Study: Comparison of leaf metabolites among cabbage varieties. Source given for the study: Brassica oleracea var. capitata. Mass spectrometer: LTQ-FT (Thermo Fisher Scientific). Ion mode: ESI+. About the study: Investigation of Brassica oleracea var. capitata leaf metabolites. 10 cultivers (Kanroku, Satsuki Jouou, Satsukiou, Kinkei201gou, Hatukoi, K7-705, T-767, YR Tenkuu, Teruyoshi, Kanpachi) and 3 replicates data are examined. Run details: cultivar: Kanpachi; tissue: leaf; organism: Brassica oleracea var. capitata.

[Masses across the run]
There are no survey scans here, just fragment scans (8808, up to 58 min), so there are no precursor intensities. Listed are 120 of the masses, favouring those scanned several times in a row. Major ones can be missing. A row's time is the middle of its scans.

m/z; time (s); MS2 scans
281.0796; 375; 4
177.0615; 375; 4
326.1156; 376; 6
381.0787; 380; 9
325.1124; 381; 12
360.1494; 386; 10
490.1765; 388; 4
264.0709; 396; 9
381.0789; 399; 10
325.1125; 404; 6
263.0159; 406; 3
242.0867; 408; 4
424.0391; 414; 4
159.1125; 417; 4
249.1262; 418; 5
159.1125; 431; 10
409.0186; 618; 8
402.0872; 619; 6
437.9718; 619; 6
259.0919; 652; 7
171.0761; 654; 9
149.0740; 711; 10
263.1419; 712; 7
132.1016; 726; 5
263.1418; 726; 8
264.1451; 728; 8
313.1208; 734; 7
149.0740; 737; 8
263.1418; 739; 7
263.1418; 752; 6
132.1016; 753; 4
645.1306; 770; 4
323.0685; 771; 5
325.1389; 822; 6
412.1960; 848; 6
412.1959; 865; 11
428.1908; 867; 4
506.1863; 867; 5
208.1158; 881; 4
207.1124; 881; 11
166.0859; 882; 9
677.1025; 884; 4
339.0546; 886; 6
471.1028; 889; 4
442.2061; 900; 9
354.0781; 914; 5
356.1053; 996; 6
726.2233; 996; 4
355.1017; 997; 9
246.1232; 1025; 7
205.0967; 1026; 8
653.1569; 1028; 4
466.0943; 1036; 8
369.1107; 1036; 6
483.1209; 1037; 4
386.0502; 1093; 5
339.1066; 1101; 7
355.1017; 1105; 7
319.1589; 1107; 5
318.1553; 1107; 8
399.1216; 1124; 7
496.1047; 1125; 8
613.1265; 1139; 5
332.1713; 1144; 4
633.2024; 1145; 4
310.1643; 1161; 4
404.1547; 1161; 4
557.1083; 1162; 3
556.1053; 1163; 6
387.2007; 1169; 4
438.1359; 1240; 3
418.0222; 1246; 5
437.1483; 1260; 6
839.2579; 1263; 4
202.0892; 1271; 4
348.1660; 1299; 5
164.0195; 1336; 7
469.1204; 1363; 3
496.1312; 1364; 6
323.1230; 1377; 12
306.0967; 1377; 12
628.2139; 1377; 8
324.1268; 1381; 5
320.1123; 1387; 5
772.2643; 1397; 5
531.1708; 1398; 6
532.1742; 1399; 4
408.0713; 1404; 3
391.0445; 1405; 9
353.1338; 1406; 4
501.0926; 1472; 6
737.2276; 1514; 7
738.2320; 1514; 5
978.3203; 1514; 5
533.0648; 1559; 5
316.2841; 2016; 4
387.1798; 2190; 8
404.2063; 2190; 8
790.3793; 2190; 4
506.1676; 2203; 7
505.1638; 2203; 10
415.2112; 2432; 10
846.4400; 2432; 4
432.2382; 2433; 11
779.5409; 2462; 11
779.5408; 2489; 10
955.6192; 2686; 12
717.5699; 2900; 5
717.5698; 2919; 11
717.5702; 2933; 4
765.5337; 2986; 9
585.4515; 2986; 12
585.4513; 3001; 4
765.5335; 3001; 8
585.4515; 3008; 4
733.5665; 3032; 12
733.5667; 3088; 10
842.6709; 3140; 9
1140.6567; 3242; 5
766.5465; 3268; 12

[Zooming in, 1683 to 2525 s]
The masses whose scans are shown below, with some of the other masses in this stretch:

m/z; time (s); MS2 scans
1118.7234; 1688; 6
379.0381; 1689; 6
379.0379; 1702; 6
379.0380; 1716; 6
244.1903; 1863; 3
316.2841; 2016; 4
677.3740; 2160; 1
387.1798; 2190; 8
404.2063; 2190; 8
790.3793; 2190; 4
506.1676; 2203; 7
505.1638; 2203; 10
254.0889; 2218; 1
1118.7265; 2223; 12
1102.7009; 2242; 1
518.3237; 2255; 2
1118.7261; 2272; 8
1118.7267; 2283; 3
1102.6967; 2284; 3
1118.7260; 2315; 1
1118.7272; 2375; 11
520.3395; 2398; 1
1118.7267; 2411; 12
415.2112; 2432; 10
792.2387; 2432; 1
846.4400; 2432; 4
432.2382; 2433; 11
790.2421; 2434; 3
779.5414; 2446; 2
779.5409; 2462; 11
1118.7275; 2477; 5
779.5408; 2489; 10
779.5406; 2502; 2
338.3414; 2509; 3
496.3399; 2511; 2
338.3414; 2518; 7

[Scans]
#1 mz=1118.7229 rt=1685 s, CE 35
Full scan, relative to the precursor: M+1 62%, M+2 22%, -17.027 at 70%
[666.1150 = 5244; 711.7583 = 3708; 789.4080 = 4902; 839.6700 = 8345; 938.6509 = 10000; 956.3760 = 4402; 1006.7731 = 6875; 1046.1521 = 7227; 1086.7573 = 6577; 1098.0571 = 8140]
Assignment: Ion formula probably C60H96N9O11+. Another ion of the same compound would help confirm this. Some main peaks are unassigned, so the spectrum may be mixed.

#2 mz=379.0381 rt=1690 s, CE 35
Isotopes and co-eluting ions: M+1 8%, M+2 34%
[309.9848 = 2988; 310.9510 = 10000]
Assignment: Reads as inorganic or metal-containing ion. This scan alone may not settle the call.

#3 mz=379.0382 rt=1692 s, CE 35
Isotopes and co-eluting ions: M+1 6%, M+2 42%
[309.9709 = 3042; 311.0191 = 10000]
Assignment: Reads as inorganic or metal-containing ion. This scan alone may not settle the call.

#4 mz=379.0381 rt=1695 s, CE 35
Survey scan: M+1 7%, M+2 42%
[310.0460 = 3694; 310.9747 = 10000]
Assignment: Reads as inorganic or metal-containing ion. This scan alone may not settle the call.

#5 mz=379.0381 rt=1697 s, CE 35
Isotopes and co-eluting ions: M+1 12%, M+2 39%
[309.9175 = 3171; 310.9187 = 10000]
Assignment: Reads as inorganic or metal-containing ion. This scan alone may not settle the call.

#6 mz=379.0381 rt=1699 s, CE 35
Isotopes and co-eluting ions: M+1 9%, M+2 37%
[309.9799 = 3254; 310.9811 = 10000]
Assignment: Reads as inorganic or metal-containing ion. This scan alone may not settle the call.

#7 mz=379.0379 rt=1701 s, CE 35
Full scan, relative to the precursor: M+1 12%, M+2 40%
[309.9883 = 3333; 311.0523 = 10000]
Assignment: Reads as inorganic or metal-containing ion. This scan alone may not settle the call.

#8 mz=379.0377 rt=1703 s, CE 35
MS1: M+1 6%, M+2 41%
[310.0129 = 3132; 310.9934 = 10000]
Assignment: Reads as inorganic or metal-containing ion. This scan alone may not settle the call.

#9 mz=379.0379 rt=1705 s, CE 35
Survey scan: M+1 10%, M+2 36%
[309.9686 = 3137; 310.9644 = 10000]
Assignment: Reads as inorganic or metal-containing ion. This scan alone may not settle the call.

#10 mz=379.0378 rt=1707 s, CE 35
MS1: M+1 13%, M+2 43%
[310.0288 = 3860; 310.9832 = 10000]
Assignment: Reads as inorganic or metal-containing ion. This scan alone may not settle the call.

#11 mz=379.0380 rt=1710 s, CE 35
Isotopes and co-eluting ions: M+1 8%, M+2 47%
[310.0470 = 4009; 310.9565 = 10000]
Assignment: Reads as inorganic or metal-containing ion. This scan alone may not settle the call.

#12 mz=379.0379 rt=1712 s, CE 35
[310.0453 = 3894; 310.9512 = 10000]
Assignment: Reads as inorganic or metal-containing ion. This scan alone may not settle the call.

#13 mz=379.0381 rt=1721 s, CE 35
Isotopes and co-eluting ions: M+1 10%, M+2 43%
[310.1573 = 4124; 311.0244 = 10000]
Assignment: Reads as inorganic or metal-containing ion. This scan alone may not settle the call.

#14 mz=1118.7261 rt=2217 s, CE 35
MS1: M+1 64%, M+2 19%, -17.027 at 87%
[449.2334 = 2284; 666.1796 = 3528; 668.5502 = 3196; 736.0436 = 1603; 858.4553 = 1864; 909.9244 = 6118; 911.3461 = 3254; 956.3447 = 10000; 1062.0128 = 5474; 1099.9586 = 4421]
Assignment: Ion formula probably C60H96N9O11+. Another ion of the same compound would help confirm this. Some main peaks are unassigned, so the spectrum may be mixed.

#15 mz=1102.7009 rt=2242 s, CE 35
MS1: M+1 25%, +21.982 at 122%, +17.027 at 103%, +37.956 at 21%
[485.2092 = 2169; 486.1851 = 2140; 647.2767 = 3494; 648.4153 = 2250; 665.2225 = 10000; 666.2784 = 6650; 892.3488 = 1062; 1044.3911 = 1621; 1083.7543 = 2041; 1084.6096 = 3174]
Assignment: Tentatively Aureobasidin A, CCC(C)C1NC(=O)C2CCCN2C(=O)C(Cc2ccccc2)N(C)C(=O)C(Cc2ccccc2)NC(=O)C(C(C)C)N(C)C(=O)C(C(C)CC)OC(=O)C(C(C)(C)O)N(C)C(=O)C(CC(C)C)NC(=O)C(C(C)C)N(C)C1=O or a related isomer (C60H92N8O11, [M+H]+). What was isolated is the M+1 isotope of that ion.

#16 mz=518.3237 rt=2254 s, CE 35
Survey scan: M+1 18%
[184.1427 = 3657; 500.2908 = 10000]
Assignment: Ion formula probably C26H49NO7P+. This scan alone may not settle the call.

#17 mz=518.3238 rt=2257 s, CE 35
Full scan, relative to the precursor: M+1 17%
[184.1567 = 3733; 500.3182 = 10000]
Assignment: Ion formula probably C26H49NO7P+. This scan alone may not settle the call.
Annotated peaks:
- 500.3182: C26H47NO6P+ (H2O lost)

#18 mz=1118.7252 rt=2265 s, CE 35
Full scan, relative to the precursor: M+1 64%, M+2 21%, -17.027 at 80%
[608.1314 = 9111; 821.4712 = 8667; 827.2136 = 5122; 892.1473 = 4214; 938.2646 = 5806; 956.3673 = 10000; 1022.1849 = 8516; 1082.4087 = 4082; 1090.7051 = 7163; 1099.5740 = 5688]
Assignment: Ion formula probably C60H96N9O11+. Another ion of the same compound would help confirm this. Some main peaks are unassigned, so the spectrum may be mixed.

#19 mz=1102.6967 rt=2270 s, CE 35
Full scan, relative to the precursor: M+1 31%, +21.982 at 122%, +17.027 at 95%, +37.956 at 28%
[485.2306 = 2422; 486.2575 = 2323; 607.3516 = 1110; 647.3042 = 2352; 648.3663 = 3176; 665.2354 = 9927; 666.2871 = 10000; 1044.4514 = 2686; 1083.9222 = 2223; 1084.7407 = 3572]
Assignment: Tentatively Aureobasidin A, CCC(C)C1NC(=O)C2CCCN2C(=O)C(Cc2ccccc2)N(C)C(=O)C(Cc2ccccc2)NC(=O)C(C(C)C)N(C)C(=O)C(C(C)CC)OC(=O)C(C(C)(C)O)N(C)C(=O)C(CC(C)C)NC(=O)C(C(C)C)N(C)C1=O or a related isomer (C60H92N8O11, [M+H]+). What was isolated is the M+1 isotope of that ion.

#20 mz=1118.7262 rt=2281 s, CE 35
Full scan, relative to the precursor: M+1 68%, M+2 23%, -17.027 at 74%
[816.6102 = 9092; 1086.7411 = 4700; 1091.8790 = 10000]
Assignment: Ion formula probably C60H96N9O11+. Another ion of the same compound would help confirm this.

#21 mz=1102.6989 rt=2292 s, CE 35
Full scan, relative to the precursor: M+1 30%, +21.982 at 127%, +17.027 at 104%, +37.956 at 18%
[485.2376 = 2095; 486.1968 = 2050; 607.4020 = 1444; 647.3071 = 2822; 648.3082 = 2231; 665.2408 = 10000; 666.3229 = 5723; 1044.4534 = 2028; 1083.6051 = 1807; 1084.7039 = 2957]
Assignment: Tentatively Aureobasidin A, CCC(C)C1NC(=O)C2CCCN2C(=O)C(Cc2ccccc2)N(C)C(=O)C(Cc2ccccc2)NC(=O)C(C(C)C)N(C)C(=O)C(C(C)CC)OC(=O)C(C(C)(C)O)N(C)C(=O)C(CC(C)C)NC(=O)C(C(C)C)N(C)C1=O or a related isomer (C60H92N8O11, [M+H]+). What was isolated is the M+1 isotope of that ion.

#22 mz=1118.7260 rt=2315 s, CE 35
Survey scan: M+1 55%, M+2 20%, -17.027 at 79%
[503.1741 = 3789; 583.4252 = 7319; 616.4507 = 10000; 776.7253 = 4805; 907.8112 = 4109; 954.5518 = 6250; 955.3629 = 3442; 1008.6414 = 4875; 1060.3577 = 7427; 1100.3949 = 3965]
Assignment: Ion formula probably C60H96N9O11+. Another ion of the same compound would help confirm this. Some main peaks are unassigned, so the spectrum may be mixed.

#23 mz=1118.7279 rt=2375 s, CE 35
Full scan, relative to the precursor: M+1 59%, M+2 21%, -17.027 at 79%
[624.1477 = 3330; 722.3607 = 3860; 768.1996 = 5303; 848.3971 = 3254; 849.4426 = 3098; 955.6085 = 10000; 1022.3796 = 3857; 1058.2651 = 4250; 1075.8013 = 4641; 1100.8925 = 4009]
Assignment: Ion formula C60H96N9O11+; adduct and structure open. Another ion of the same compound would help confirm this. Some main peaks are unassigned, so the spectrum may be mixed.

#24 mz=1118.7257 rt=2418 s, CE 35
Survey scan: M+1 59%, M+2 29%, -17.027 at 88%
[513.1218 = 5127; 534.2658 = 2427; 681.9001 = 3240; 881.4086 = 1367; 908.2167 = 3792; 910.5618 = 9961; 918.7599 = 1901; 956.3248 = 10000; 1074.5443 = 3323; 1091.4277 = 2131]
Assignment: Ion formula probably C60H96N9O11+. Another ion of the same compound would help confirm this. Some main peaks are unassigned, so the spectrum may be mixed.

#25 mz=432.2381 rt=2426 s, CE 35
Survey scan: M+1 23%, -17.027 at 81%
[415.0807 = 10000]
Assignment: Ion formula probably C24H34NO6+. This scan alone may not settle the call. Some main peaks are unassigned, so the spectrum may be mixed.

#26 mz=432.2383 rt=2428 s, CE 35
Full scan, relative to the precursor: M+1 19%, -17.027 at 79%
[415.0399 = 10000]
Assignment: Ion formula probably C24H34NO6+. This scan alone may not settle the call. Some main peaks are unassigned, so the spectrum may be mixed.

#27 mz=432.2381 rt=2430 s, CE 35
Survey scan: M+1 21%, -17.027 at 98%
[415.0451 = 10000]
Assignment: Ion formula probably C24H34NO6+. This scan alone may not settle the call. Some main peaks are unassigned, so the spectrum may be mixed.

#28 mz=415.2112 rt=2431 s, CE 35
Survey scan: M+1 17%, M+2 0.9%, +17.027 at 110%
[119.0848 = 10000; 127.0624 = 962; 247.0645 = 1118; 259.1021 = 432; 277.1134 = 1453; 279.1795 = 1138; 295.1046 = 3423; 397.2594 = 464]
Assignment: Ion formula probably C24H31O6+. Another ion of the same compound would help confirm this.
Annotated peaks:
- 119.0848: C9H11+

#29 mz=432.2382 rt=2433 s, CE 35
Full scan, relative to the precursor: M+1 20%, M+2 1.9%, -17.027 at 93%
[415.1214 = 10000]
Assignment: Ion formula probably C24H34NO6+. This scan alone may not settle the call. Some main peaks are unassigned, so the spectrum may be mixed.

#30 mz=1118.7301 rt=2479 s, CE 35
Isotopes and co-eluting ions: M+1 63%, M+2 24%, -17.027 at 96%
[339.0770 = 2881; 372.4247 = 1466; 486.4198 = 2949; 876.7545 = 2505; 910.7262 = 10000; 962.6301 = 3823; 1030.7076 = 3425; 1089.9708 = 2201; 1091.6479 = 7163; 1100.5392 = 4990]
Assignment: Ion formula probably C60H96N9O11+. Another ion of the same compound would help confirm this.

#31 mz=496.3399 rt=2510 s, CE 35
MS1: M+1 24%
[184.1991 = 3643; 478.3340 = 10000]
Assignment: Ion formula probably C24H51NO7P+. This scan alone may not settle the call.
Annotated peaks:
- 478.3340: C24H49NO6P+ (H2O lost)

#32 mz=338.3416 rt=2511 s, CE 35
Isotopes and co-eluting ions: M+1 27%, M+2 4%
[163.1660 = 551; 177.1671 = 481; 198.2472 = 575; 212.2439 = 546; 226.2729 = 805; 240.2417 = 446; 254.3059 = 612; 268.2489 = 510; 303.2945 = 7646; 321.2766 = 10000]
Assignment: Ion formula probably C22H44NO+. This scan alone may not settle the call. Some main peaks are unassigned, so the spectrum may be mixed.

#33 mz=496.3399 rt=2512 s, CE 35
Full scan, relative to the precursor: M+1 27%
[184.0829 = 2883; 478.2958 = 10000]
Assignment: Ion formula probably C24H51NO7P+. This scan alone may not settle the call. Some main peaks are unassigned, so the spectrum may be mixed.

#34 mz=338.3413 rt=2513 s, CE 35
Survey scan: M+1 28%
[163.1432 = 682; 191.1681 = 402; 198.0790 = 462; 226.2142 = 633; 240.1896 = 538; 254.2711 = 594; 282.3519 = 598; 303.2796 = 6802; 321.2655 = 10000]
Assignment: Ion formula probably C22H44NO+. This scan alone may not settle the call. Some main peaks are unassigned, so the spectrum may be mixed.

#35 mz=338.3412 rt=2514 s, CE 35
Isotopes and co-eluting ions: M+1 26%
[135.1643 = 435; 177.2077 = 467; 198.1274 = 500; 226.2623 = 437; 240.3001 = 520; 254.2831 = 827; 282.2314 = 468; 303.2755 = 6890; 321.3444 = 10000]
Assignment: Ion formula probably C22H44NO+. This scan alone may not settle the call. Some main peaks are unassigned, so the spectrum may be mixed.

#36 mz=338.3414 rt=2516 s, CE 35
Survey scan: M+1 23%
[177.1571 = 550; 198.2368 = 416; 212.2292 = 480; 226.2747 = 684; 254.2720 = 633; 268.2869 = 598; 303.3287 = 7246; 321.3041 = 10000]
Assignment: Ion formula probably C22H44NO+. This scan alone may not settle the call.

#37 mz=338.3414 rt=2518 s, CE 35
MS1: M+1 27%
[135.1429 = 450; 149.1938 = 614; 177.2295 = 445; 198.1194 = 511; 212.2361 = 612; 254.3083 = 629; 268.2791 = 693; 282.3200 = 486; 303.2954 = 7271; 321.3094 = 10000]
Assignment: Ion formula probably C22H44NO+. This scan alone may not settle the call. Some main peaks are unassigned, so the spectrum may be mixed.

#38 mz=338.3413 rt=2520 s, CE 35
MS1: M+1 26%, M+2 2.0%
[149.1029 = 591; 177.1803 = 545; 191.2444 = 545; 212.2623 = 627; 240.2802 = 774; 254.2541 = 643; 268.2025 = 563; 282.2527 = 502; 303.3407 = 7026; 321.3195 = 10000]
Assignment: Ion formula probably C22H44NO+. This scan alone may not settle the call.

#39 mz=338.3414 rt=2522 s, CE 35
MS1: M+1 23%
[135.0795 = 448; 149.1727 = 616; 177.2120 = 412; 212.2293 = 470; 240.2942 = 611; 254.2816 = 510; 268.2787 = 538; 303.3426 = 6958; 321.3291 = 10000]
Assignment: Ion formula probably C22H44NO+. This scan alone may not settle the call. Some main peaks are unassigned, so the spectrum may be mixed.

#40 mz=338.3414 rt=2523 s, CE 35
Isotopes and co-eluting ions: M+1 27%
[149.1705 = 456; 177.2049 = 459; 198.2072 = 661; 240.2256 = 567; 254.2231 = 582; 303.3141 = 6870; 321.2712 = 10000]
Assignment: Ion formula probably C22H44NO+. This scan alone may not settle the call. Some main peaks are unassigned, so the spectrum may be mixed.

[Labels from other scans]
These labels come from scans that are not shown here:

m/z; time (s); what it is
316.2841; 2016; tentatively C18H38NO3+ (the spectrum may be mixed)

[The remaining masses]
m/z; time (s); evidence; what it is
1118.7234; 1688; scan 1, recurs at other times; tentatively C60H96N9O11+ (the spectrum may be mixed) (perhaps background, or a peak's tail)
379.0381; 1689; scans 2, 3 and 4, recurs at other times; probably an inorganic or metal-containing ion (perhaps background, or a peak's tail)
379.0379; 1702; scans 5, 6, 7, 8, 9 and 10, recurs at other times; probably an inorganic or metal-containing ion (perhaps background, or a peak's tail)
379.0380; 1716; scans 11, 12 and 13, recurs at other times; probably an inorganic or metal-containing ion (perhaps background, or a peak's tail)
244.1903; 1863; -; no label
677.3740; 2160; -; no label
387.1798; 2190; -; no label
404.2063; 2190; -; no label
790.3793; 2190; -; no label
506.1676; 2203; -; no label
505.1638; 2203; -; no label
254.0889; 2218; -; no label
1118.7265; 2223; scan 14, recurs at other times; tentatively C60H96N9O11+ (the spectrum may be mixed) (perhaps background, or a peak's tail)
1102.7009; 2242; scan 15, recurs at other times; perhaps an isotope peak of C60H93N8O11+ (perhaps background, or a peak's tail)
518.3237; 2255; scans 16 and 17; tentatively C26H49NO7P+
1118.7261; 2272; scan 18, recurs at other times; tentatively C60H96N9O11+ (the spectrum may be mixed) (perhaps background, or a peak's tail)
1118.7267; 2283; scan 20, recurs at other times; tentatively C60H96N9O11+ (perhaps background, or a peak's tail)
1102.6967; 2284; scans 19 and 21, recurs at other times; perhaps an isotope peak of C60H93N8O11+ (perhaps background, or a peak's tail)
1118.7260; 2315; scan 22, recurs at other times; tentatively C60H96N9O11+ (the spectrum may be mixed) (perhaps background, or a peak's tail)
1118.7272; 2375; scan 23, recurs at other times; probably C60H96N9O11+ (the spectrum may be mixed) (perhaps background, or a peak's tail)
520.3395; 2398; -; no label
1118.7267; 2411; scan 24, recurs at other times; tentatively C60H96N9O11+ (the spectrum may be mixed) (perhaps background, or a peak's tail)
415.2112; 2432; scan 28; tentatively C24H31O6+
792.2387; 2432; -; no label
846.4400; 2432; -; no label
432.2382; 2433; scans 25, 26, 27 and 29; tentatively C24H34NO6+ (the spectrum may be mixed)
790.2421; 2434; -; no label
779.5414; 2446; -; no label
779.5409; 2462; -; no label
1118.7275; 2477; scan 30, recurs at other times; tentatively C60H96N9O11+ (perhaps background, or a peak's tail)
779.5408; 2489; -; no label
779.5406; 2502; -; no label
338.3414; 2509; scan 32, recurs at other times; tentatively C22H44NO+ (the spectrum may be mixed) (perhaps background, or a peak's tail)
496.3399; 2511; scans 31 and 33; tentatively C24H51NO7P+
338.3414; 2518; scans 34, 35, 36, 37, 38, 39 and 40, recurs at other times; tentatively C22H44NO+ (the spectrum may be mixed) (perhaps background, or a peak's tail)